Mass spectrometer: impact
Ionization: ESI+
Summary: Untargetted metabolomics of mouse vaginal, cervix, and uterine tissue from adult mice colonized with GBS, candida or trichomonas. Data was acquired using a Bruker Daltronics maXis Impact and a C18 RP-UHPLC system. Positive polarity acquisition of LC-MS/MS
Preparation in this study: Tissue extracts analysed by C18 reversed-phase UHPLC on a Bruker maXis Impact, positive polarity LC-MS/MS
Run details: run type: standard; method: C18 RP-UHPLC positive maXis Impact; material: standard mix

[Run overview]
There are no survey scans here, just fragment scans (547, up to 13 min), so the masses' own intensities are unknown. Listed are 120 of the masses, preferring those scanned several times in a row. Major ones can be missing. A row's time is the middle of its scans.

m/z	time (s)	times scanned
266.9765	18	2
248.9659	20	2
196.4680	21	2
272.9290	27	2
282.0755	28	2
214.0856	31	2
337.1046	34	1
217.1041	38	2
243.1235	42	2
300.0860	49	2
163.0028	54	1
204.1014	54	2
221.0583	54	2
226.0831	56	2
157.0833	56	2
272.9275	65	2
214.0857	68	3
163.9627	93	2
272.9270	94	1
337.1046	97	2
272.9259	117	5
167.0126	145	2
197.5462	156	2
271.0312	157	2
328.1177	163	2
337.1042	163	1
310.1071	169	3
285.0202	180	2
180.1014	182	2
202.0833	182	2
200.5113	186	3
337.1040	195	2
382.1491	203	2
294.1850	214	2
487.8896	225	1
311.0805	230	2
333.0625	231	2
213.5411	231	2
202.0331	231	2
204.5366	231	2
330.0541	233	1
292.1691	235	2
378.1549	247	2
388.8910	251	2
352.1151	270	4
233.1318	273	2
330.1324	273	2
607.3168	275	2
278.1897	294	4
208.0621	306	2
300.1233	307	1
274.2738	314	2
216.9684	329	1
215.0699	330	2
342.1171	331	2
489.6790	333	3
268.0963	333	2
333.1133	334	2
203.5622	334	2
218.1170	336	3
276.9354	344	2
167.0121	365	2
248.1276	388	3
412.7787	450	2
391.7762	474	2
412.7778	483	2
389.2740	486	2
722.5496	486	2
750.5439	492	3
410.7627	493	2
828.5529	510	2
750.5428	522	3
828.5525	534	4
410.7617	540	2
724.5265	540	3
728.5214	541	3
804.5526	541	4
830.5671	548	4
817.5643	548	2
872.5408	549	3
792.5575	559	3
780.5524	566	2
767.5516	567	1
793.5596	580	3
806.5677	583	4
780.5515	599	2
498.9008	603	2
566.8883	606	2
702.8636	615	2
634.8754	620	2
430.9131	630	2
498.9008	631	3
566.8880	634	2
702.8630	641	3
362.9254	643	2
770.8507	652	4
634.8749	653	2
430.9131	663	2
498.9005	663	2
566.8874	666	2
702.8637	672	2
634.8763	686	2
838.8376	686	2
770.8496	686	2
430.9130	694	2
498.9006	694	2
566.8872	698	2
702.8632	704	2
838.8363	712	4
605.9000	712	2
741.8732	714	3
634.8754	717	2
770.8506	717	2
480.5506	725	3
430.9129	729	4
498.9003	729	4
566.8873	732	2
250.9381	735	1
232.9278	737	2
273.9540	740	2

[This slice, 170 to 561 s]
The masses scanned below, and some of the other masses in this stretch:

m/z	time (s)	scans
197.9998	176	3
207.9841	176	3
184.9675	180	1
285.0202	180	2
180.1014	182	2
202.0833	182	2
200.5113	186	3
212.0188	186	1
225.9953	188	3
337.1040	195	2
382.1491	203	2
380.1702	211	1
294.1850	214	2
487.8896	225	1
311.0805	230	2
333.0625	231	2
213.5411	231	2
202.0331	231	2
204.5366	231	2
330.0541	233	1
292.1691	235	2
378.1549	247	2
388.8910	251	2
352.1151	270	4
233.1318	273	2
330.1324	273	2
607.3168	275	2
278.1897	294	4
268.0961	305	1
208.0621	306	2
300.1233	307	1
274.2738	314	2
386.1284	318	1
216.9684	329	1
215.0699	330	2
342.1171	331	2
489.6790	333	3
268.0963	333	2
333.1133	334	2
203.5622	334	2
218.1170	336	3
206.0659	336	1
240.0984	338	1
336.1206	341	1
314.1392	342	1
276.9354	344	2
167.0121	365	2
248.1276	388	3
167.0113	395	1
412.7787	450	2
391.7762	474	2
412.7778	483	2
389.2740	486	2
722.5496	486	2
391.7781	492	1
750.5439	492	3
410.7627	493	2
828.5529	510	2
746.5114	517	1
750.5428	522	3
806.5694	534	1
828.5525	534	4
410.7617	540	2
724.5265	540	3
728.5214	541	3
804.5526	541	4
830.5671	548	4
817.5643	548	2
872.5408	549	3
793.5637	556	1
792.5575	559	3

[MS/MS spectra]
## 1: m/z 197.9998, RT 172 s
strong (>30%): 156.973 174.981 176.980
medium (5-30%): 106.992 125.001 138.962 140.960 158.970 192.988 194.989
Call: Likely inorganic or metal-containing ion. Estimated probability 0.80.

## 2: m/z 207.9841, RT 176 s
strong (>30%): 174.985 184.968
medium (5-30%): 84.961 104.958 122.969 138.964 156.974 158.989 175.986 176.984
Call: Likely inorganic or metal-containing ion. Estimated probability 0.80.

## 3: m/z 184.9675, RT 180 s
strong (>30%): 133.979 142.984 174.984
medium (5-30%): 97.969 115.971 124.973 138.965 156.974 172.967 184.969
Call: Likely inorganic or metal-containing ion. Estimated probability 0.80.

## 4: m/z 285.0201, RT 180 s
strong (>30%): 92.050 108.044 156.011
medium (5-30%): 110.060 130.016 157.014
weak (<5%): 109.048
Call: Level 2: Sulfachloropyridazine | C10H9ClN4O2S | [M+H]+ | Nc1ccc(S(=O)(=O)Nc2ccc(Cl)nn2)cc1

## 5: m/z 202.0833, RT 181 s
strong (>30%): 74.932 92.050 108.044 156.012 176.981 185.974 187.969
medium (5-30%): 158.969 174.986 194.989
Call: Composition C10H13NNaO2+; not identified further. Another ion of the same compound would help confirm this. Much of the strong signal is not assigned to this ion.

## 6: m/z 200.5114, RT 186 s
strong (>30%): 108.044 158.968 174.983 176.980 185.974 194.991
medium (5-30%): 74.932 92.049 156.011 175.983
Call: Likely inorganic or metal-containing ion. Estimated probability 0.80.

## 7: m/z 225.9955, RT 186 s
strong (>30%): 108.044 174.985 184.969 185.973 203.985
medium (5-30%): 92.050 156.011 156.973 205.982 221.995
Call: Likely inorganic or metal-containing ion. This scan alone may not settle the call. Estimated probability 0.78.

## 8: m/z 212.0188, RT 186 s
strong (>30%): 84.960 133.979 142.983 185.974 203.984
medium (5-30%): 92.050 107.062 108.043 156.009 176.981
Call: Likely inorganic or metal-containing ion. Estimated probability 0.80.

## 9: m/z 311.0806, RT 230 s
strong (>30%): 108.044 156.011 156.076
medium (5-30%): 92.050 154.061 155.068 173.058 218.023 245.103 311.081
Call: Composition C12H15N4O4S+; not identified further. Estimated probability 1.00. Likely class: Benzene and substituted derivatives.

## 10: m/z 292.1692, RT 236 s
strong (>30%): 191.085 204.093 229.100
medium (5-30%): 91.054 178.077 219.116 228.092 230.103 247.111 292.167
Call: Composition C20H22NO+; not identified further. Estimated probability 0.95.

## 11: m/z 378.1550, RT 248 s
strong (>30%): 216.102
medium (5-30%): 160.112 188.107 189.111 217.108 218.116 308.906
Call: Composition C19H24NO7+; not identified further. Estimated probability 0.98.

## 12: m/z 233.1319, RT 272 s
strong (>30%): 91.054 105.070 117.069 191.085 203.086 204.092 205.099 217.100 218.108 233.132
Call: Composition C18H17+; not identified further. Estimated probability 1.00. Likely class: Dibenzocycloheptenes.

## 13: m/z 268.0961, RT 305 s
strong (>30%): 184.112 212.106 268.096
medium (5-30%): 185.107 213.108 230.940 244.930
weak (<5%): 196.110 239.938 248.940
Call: Composition C16H14NO3+; not identified further. Estimated probability 0.92. Likely class: Coumarins and derivatives. This scan alone may not settle the call.

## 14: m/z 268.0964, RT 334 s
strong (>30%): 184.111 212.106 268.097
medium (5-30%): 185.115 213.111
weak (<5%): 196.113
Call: Composition C16H14NO3+; not identified further. Estimated probability 0.99. Likely class: Coumarins and derivatives.

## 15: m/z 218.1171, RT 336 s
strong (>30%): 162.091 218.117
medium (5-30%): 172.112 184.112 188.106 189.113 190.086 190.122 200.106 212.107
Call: Ion C13H16NO2+, likely [M+H]+ of C13H15NO2; structure open. Estimated probability 0.99.
Chance of each structure for C13H15NO2 [M+H]+:
49% O=Cc1cc2c3c(c1O)CCCN3CCC2
5% O=CC1CCN2CCCc3c(O)ccc1c32
3% O=CC1(O)CCN2CCCc3cccc1c32
43% something else

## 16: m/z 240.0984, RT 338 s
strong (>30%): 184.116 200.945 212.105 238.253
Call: Elutes with scan 15, and together they fit one molecule, C13H15NO2, as [M+H]+ there and [M+Na]+ here. The ion is then C13H15NNaO2+.

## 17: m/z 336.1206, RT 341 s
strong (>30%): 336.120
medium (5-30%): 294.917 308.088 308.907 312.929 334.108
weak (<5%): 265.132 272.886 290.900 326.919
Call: Tentative composition C18H19NNaO4+.

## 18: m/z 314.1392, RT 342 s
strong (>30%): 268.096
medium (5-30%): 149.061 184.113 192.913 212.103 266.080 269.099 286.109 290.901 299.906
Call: Best structure, with high confidence: Coumarin 314, CCOC(=O)c1cc2cc3c4c(c2oc1=O)CCCN4CCC3 (C18H19NO4, [M+H]+). Estimated probability 0.91. Likely class: Coumarins and derivatives.
Chance of each structure for C18H19NO4 [M+H]+:
91% Coumarin 314, CCOC(=O)c1cc2cc3c4c(c2oc1=O)CCCN4CCC3
9% something else

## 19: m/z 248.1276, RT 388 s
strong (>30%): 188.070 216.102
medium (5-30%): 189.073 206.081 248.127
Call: Ion C14H18NO3+, likely [M+H]+ of C14H17NO3; structure open. Estimated probability 0.88.

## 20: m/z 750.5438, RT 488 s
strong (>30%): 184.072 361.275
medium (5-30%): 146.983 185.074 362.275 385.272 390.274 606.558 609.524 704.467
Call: Composition C43H77NO7P+; not identified further. Estimated probability 0.99.

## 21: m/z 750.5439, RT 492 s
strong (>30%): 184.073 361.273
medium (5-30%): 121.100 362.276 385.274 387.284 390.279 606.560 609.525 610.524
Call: Composition C43H77NO7P+; not identified further. Estimated probability 0.99. Likely class: Glycerophospholipids.

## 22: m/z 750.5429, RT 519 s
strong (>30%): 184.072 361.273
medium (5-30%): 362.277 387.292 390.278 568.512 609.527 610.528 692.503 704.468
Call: Composition C43H77NO7P+; not identified further. Estimated probability 0.99. Likely class: Glycerophospholipids.

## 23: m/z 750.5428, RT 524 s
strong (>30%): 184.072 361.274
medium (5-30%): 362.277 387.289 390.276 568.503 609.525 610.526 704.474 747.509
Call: Composition C43H77NO7P+; not identified further. Estimated probability 0.99. Likely class: Glycerophospholipids.

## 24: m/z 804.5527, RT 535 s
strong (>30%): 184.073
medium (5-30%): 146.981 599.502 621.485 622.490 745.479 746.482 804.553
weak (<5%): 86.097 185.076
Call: [M+H]+ of PC 38:7, C46H78NO8P. Estimated probability 0.94.

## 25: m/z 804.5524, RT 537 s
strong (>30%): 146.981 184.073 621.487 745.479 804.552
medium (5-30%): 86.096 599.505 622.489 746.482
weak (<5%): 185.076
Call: Composition C44H80NNaO8P+; not identified further. Estimated probability 0.98. Likely class: Glycerophospholipids.

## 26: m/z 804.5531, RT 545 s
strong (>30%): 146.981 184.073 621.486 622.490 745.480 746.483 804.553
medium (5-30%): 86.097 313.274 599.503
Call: Composition C44H80NNaO8P+; not identified further. Estimated probability 0.98. Likely class: Glycerophospholipids.

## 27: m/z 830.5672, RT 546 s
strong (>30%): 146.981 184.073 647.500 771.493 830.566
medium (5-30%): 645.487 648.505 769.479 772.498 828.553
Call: Composition C46H82NNaO8P+; not identified further. Estimated probability 0.94. Likely class: Glycerophospholipids.

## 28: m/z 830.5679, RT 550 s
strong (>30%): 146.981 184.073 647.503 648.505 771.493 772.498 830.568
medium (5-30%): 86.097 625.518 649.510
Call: [M+Na]+ of PC 38:5, C46H82NO8P. Estimated probability 0.94.

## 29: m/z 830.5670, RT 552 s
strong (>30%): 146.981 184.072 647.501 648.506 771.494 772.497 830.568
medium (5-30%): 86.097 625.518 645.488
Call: [M+Na]+ of PC 38:5, C46H82NO8P. Estimated probability 0.94.

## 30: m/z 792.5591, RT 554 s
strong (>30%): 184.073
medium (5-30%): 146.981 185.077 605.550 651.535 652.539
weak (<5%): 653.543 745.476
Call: Composition C45H79NO8P+; not identified further. Estimated probability 0.97. Likely class: Glycerophospholipids.

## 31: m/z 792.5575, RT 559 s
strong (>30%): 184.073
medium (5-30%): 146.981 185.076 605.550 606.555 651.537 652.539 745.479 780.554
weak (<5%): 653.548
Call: Composition C45H79NO8P+; not identified further. Estimated probability 0.97. Likely class: Glycerophospholipids.

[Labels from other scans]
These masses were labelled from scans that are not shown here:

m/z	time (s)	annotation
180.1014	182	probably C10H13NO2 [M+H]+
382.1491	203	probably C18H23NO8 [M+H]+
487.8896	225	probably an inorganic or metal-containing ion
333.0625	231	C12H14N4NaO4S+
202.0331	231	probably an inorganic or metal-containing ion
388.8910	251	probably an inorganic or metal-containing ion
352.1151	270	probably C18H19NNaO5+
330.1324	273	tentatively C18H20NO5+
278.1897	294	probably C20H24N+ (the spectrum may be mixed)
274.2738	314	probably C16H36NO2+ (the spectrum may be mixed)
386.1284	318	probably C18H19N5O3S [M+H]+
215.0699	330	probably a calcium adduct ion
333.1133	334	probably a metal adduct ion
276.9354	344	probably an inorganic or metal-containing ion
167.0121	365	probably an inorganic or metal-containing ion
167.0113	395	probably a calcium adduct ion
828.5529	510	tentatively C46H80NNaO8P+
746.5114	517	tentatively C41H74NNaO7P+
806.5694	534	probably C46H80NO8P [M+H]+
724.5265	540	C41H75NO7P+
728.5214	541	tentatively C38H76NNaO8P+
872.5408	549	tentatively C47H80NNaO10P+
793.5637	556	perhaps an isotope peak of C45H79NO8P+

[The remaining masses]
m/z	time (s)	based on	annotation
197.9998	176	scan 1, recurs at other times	probably an inorganic or metal-containing ion (perhaps background, or a peak's tail)
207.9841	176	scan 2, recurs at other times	probably an inorganic or metal-containing ion (perhaps background, or a peak's tail)
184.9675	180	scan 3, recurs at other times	probably an inorganic or metal-containing ion (perhaps background, or a peak's tail)
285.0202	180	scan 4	putatively Sulfachloropyridazine, C10H9ClN4O2S [M+H]+, often an added standard
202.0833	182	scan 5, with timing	probably [M+Na]+ of the molecule that gives 180.1014 (C10H13NO2)
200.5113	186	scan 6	probably an inorganic or metal-containing ion
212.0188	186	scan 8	probably an inorganic or metal-containing ion
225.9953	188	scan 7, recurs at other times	probably an inorganic or metal-containing ion (perhaps background, or a peak's tail)
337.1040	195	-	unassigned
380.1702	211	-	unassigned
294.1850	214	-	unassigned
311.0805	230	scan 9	C12H15N4O4S+
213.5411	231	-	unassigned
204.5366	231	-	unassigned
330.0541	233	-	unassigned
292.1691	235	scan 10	C20H22NO+
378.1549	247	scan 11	C19H24NO7+
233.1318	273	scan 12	C18H17+
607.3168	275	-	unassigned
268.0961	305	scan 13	probably C16H14NO3+
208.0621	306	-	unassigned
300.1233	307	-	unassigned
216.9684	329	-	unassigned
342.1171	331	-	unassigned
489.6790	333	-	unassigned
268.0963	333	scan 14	C16H14NO3+
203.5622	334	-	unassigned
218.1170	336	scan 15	probably C13H15NO2 [M+H]+
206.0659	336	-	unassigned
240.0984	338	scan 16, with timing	probably [M+Na]+ of the molecule that gives 218.1170 (C13H15NO2)
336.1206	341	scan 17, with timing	probably [M+Na]+ of the molecule that gives 314.1392 (Coumarin 314), usually a lab contaminant
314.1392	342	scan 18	Coumarin 314, C18H19NO4 [M+H]+, usually a lab contaminant
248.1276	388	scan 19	probably C14H17NO3 [M+H]+
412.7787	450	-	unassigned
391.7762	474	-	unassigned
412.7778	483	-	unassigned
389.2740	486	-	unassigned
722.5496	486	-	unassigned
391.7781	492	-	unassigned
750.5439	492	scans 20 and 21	C43H77NO7P+
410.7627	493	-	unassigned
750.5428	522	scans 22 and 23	C43H77NO7P+
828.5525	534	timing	probably [M+Na]+ of the molecule that gives 806.5694 (C46H80NO8P)
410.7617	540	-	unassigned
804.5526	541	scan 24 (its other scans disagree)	PC 38:7, C46H78NO8P [M+H]+
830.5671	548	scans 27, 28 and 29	PC 38:5, C46H82NO8P [M+Na]+
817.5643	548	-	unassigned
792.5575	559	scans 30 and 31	C45H79NO8P+

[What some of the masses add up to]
- At 182 s, 2 masses probably come from one molecule, C10H13NO2: 180.1014 [M+H]+ and 202.0833 [M+Na]+.
- At 336 s, 2 masses probably come from one molecule, C13H15NO2: 218.1170 [M+H]+ and 240.0984 [M+Na]+.
- At 342 s, 2 masses probably come from one molecule, Coumarin 314 (C18H19NO4), usually a lab contaminant: 314.1392 [M+H]+ and 336.1206 [M+Na]+.
- At 534 s, 2 masses probably come from one molecule, C46H80NO8P: 806.5694 [M+H]+ and 828.5525 [M+Na]+.